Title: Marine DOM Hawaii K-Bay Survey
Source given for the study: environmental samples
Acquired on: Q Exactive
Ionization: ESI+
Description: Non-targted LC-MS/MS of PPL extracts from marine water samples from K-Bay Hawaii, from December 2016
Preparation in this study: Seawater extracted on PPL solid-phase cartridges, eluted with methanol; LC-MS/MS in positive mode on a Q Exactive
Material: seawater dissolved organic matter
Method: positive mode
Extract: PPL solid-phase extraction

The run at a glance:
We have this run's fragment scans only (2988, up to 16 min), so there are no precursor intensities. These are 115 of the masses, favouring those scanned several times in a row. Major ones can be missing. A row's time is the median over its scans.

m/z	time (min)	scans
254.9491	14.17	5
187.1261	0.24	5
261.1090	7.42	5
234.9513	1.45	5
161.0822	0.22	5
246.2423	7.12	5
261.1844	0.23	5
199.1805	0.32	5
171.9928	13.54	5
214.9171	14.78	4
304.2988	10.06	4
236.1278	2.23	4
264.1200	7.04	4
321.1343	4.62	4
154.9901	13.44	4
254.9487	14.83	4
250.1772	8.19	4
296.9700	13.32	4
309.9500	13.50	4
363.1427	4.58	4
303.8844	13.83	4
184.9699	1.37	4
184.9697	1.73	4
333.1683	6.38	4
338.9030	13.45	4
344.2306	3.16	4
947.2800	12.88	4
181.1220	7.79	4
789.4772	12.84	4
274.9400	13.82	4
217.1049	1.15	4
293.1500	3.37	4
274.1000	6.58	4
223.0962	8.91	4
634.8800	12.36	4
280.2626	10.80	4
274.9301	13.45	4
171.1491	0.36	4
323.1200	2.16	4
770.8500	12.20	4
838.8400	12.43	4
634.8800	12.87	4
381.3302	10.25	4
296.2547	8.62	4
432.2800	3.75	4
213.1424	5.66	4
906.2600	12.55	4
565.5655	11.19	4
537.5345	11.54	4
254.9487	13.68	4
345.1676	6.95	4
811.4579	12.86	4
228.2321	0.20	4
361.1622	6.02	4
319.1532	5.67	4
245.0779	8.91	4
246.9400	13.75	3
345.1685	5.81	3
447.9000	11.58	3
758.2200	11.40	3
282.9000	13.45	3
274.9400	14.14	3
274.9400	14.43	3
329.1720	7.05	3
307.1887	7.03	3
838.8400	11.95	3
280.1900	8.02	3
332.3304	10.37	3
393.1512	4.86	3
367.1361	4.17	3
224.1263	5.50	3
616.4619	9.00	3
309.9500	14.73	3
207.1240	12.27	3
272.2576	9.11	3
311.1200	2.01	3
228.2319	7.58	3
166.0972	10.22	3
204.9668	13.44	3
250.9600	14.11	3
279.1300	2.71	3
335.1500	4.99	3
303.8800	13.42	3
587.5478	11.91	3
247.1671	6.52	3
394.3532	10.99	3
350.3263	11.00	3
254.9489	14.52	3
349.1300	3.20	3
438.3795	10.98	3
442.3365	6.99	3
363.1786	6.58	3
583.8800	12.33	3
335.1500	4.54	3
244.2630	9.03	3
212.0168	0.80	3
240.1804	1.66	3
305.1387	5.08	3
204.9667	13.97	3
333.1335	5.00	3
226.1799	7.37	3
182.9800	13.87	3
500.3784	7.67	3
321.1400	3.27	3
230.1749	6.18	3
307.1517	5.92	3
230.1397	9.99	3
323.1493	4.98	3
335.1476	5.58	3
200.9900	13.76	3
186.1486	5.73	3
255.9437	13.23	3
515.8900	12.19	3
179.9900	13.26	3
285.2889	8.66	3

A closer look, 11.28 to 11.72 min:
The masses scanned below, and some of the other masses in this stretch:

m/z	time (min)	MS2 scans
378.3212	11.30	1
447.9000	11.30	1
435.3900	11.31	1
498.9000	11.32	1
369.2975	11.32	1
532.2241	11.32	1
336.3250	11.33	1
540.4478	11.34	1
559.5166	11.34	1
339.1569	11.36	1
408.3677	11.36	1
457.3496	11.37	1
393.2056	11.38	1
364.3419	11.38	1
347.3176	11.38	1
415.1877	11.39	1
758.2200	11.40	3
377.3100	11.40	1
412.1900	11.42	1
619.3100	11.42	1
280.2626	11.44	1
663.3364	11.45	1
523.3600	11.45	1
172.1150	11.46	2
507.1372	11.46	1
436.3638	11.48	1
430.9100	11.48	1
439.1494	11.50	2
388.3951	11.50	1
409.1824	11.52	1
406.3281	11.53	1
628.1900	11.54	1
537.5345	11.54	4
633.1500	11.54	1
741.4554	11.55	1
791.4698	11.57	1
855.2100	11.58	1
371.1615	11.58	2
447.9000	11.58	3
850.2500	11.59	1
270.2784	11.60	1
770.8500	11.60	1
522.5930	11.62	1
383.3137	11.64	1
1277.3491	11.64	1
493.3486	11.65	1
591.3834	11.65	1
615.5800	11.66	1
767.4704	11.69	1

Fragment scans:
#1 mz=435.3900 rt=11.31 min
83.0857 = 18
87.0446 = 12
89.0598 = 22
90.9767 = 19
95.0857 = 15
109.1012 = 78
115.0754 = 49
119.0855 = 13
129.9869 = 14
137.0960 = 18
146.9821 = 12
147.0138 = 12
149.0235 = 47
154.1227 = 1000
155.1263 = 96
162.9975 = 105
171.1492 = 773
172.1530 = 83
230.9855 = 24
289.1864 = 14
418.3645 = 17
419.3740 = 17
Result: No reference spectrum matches. No confident formula. Low-mass fragments fit 171.1492 C9H19N2O+, 154.1227 C9H16NO+, 109.1012 C8H13+.

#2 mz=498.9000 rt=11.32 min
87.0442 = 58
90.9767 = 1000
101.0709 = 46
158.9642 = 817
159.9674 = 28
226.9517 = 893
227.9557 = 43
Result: Likely salt cluster ion.

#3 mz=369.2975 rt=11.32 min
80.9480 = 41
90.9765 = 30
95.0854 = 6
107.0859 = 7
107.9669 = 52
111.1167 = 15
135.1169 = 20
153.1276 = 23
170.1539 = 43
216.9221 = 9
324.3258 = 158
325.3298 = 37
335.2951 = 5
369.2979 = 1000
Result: Ion formula C20H42NaO4+; adduct and structure open. Another ion of the same compound would help confirm this.

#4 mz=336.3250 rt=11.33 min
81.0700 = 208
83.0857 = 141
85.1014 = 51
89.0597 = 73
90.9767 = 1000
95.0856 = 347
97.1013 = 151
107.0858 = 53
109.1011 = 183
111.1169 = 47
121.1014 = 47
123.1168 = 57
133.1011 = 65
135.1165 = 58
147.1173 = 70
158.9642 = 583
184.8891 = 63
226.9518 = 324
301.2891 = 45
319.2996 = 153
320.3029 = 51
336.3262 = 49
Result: Ion formula C22H42NO+; adduct and structure open. Much of the strong signal is not assigned to this ion.

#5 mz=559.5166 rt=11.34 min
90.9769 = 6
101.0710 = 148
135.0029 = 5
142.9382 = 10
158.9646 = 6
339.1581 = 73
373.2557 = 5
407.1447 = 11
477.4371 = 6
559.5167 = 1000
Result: Tentatively N-[2-(hexadecanoylamino)ethyl]hexadecanamide, CCCCCCCCCCCCCCCC(=O)NCCNC(=O)CCCCCCCCCCCCCCC or a related isomer (C34H68N2O2, [M+Na]+). Likely class: Fatty Acyls. Another ion of the same compound would help confirm this.
Peaks: 101.0710 C4H9N2O+ | 559.5167 precursor

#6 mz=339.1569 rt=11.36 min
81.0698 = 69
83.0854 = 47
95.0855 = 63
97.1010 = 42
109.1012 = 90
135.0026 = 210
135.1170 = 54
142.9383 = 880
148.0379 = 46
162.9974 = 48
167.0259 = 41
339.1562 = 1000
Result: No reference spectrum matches. Formula candidates: C15H32O2PS2+, score 0.16. Low-mass fragments fit 135.1170 C10H15+, 109.1012 C8H13+, 95.0855 C7H11+, 83.0854 C6H11+, 81.0698 C6H9+.

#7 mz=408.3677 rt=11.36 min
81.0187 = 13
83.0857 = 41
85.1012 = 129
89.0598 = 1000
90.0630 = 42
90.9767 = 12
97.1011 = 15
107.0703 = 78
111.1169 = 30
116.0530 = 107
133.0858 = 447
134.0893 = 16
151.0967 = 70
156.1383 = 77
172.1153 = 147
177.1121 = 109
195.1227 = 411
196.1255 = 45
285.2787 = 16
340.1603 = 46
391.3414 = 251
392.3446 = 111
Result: Tentatively 2-[2-[2-(2-tetradecoxyethoxy)ethoxy]ethoxy]ethanol, CCCCCCCCCCCCCCOCCOCCOCCOCCO or a related isomer (C22H46O5, [M+NH4]+).
Peaks: 83.0857 C6H11+ | 85.1012 C6H13+ | 107.0703 C4H11O3+ | 151.0967 C6H15O4+ | 156.1383 C9H18NO+ | 195.1227 C8H19O5+ | 391.3414 C22H47O5+

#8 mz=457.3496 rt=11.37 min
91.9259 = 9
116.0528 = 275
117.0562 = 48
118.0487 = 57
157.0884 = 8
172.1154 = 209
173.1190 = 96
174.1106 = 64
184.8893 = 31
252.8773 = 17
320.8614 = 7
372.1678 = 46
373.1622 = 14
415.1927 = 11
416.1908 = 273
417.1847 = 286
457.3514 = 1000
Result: Ion formula C24H50NaO6+; adduct and structure open. Another ion of the same compound would help confirm this. Much of the strong signal is not assigned to this ion.

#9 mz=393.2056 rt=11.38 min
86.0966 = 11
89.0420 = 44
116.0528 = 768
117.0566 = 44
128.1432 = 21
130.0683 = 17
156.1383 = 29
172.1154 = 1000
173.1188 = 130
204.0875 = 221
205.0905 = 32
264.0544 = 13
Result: Likely formula C18H36N2OS3 ([M+H]+, ion C18H37N2OS3+).
Peaks: 89.0420 C4H9S+ | 116.0528 C5H10NS+ | 172.1154 C9H18NS+ | 204.0875 C9H18NS2+
Ranked candidates for C18H36N2OS3 [M+H]+: CCCCN(CCCC)C(=O)SSC(=S)N(CCCC)CCCC (in silico), p=10% | CCCCN(CCCC)C(=S)S(=O)C(=S)N(CCCC)CCCC (in silico), p=5% | not listed, p=85%

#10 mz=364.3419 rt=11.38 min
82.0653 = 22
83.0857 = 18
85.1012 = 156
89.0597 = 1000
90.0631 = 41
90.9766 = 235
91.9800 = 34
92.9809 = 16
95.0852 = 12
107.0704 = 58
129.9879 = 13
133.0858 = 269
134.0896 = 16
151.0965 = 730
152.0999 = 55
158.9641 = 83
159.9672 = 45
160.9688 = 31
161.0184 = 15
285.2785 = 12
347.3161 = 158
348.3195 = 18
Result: Tentatively 2-[2-(2-tetradecoxyethoxy)ethoxy]ethanol, CCCCCCCCCCCCCCOCCOCCOCCO or a related isomer (C20H42O4, [M+NH4]+). Likely class: Organooxygen compounds.
Peaks: 85.1012 C6H13+ | 107.0704 C4H11O3+ | 151.0965 C6H15O4+ | 347.3161 C20H43O4+

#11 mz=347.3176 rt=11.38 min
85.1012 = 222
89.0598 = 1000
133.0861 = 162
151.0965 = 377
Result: Tentatively 2-[2-(2-tetradecoxyethoxy)ethoxy]ethanol, CCCCCCCCCCCCCCOCCOCCOCCO or a related isomer (C20H42O4, [M+H]+).
Peaks: 85.1012 C6H13+ | 151.0965 C6H15O4+

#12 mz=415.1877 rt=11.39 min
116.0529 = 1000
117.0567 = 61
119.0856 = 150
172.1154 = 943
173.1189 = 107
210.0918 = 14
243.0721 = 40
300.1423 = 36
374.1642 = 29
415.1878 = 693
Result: Comes out with scan 9, and the two masses fit one molecule, C18H36N2OS3, as [M+H]+ there and [M+Na]+ here. So this ion is probably C18H36N2NaOS3+.
Peaks: 116.0529 C5H10NS+ | 119.0856 C9H11+ | 172.1154 C9H18NS+ | 415.1878 precursor

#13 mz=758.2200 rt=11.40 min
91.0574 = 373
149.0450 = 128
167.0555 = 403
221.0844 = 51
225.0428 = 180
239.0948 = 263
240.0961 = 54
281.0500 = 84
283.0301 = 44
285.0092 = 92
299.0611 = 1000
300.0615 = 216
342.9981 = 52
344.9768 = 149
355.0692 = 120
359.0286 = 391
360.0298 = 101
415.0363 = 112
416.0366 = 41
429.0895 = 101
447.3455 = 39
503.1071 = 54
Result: Likely siloxane background ion.

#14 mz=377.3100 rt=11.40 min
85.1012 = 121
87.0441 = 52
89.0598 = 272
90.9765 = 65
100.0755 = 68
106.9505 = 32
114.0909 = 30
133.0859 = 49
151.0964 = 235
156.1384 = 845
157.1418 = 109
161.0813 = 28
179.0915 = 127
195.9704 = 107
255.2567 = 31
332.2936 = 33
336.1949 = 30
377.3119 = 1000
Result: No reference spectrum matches. No confident formula. Low-mass fragments fit 156.1384 C9H18NO+, 133.0859 C6H13O3+, 89.0598 C4H9O2+, 87.0441 C4H7O2+, 85.1012 C6H13+.

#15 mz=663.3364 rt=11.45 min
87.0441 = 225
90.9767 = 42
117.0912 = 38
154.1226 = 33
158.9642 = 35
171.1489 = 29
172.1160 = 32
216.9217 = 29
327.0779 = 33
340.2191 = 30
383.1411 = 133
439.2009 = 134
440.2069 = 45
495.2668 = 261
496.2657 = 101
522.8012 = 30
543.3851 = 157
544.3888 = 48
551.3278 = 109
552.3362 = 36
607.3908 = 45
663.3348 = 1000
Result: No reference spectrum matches. No confident formula. Low-mass fragments fit 154.1226 C9H16NO+, 117.0912 C6H13O2+, 87.0441 C4H7O2+.

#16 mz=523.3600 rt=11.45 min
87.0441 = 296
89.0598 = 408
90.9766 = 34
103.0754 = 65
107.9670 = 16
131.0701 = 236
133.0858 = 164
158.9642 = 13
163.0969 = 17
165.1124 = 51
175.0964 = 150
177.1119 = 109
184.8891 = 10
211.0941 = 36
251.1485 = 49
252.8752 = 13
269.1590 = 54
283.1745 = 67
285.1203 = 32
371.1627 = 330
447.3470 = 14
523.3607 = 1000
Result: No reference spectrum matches. No confident formula. Low-mass fragments fit 103.0754 C5H11O2+, 89.0598 C4H9O2+, 87.0441 C4H7O2+.

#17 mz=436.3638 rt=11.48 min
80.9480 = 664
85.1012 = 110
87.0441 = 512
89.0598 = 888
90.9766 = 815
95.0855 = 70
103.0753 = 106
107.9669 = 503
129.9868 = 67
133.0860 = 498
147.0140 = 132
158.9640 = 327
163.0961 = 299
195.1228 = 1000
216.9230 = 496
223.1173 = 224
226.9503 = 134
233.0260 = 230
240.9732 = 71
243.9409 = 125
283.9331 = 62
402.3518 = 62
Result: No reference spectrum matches. No confident formula. Low-mass fragments fit 133.0860 C6H13O3+, 103.0753 C5H11O2+, 95.0855 C7H11+, 89.0598 C4H9O2+, 87.0441 C4H7O2+, 85.1012 C6H13+.

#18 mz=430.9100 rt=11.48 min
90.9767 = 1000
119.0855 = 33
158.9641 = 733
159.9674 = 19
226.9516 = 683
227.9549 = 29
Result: Likely salt cluster ion.

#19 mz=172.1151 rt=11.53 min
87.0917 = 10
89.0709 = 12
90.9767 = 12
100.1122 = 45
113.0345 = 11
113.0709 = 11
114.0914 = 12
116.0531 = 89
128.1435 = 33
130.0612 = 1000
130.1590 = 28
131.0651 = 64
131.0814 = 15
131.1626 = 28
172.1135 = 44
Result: Best ion formula, uncertain: C9H18NS+. The call may need more than this one scan. Much of the strong signal is not assigned to this ion.

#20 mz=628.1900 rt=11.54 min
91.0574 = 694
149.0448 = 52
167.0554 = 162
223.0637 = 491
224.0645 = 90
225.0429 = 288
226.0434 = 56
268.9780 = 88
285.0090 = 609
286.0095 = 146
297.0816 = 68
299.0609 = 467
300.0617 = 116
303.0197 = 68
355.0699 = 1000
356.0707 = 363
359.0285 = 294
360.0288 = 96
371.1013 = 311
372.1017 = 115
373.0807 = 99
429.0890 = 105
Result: Likely siloxane background ion.

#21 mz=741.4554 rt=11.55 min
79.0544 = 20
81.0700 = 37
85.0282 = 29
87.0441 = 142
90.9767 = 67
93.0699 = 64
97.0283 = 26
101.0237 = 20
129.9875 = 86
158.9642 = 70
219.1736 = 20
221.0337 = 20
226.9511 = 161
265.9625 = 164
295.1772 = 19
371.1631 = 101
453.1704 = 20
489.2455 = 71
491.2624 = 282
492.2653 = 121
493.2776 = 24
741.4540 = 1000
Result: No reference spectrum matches. No confident formula. Low-mass fragments fit 101.0237 C4H5O3+, 93.0699 C7H9+, 87.0441 C4H7O2+, 85.0282 C4H5O2+, 81.0700 C6H9+, 79.0544 C6H7+.

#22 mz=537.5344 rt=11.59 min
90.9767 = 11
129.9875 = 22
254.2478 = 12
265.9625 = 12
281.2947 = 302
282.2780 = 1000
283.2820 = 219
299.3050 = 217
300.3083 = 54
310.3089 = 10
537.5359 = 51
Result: Tentatively N-[2-(hexadecanoylamino)ethyl]hexadecanamide, CCCCCCCCCCCCCCCC(=O)NCCNC(=O)CCCCCCCCCCCCCCC or a related isomer (C34H68N2O2, [M+H]+). Likely class: Fatty Acyls.
Peaks: 281.2947 C18H37N2+ | 282.2780 C18H36NO+ | 299.3050 C18H39N2O+ | 537.5359 precursor

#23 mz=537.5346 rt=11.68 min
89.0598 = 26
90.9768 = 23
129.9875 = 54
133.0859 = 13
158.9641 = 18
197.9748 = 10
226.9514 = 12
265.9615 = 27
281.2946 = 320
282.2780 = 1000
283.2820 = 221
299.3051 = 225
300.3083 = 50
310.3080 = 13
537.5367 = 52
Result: Tentatively N-[2-(hexadecanoylamino)ethyl]hexadecanamide, CCCCCCCCCCCCCCCC(=O)NCCNC(=O)CCCCCCCCCCCCCCC or a related isomer (C34H68N2O2, [M+H]+). Likely class: Fatty Acyls.
Peaks: 281.2946 C18H37N2+ | 282.2780 C18H36NO+ | 299.3051 C18H39N2O+ | 537.5367 precursor

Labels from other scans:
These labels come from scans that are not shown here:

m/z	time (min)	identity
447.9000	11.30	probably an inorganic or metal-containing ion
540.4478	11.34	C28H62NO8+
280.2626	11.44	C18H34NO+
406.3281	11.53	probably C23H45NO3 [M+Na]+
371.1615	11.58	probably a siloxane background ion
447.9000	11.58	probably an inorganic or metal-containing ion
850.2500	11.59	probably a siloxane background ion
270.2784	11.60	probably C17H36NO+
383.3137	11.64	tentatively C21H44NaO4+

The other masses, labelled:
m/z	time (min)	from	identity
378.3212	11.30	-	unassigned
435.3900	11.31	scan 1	unassigned
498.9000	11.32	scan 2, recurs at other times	probably a salt cluster ion (perhaps background, or a peak's tail)
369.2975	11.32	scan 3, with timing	probably [M+Na]+ of the molecule that gives 364.3419 (tentatively 2-[2-(2-tetradecoxyethoxy)ethoxy]ethanol or an isomer), usually a lab contaminant
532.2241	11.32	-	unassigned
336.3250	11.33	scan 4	probably C22H42NO+ (the spectrum may be mixed)
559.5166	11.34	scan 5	tentatively N-[2-(hexadecanoylamino)ethyl]hexadecanamide or an isomer, C34H68N2O2 [M+Na]+, usually a lab contaminant
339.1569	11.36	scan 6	unassigned
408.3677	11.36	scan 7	tentatively 2-[2-[2-(2-tetradecoxyethoxy)ethoxy]ethoxy]ethanol or an isomer, C22H46O5 [M+NH4]+, usually a lab contaminant
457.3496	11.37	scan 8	probably C24H50NaO6+ (the spectrum may be mixed)
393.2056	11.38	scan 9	probably C18H36N2OS3 [M+H]+
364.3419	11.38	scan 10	tentatively 2-[2-(2-tetradecoxyethoxy)ethoxy]ethanol or an isomer, C20H42O4 [M+NH4]+, usually a lab contaminant
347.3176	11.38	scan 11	tentatively 2-[2-(2-tetradecoxyethoxy)ethoxy]ethanol or an isomer, C20H42O4 [M+H]+, usually a lab contaminant
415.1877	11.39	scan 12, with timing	probably [M+Na]+ of the molecule that gives 393.2056 (C18H36N2OS3)
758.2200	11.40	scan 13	probably a siloxane background ion
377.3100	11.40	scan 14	unassigned
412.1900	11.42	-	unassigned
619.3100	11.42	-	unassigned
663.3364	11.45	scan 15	unassigned
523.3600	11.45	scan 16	unassigned
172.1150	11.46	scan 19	tentatively C9H18NS+ (the spectrum may be mixed)
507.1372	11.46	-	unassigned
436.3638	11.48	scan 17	unassigned
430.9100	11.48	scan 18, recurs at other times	probably a salt cluster ion (perhaps background, or a peak's tail)
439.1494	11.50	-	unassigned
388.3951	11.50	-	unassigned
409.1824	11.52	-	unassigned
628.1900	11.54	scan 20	probably a siloxane background ion
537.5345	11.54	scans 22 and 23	tentatively N-[2-(hexadecanoylamino)ethyl]hexadecanamide or an isomer, C34H68N2O2 [M+H]+, usually a lab contaminant
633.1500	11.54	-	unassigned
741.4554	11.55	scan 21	unassigned
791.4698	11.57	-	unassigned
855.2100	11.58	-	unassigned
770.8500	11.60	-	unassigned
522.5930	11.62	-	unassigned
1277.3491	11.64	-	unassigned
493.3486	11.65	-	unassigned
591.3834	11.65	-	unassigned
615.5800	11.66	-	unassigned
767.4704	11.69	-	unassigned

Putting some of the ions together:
- At 11.38 min, 2 masses probably come from one molecule, C18H36N2OS3: 393.2056 [M+H]+ and 415.1877 [M+Na]+.
- At 11.38 min, 2 masses probably come from one molecule, tentatively 2-[2-(2-tetradecoxyethoxy)ethoxy]ethanol or an isomer (C20H42O4), usually a lab contaminant: 364.3419 [M+NH4]+ and 369.2975 [M+Na]+.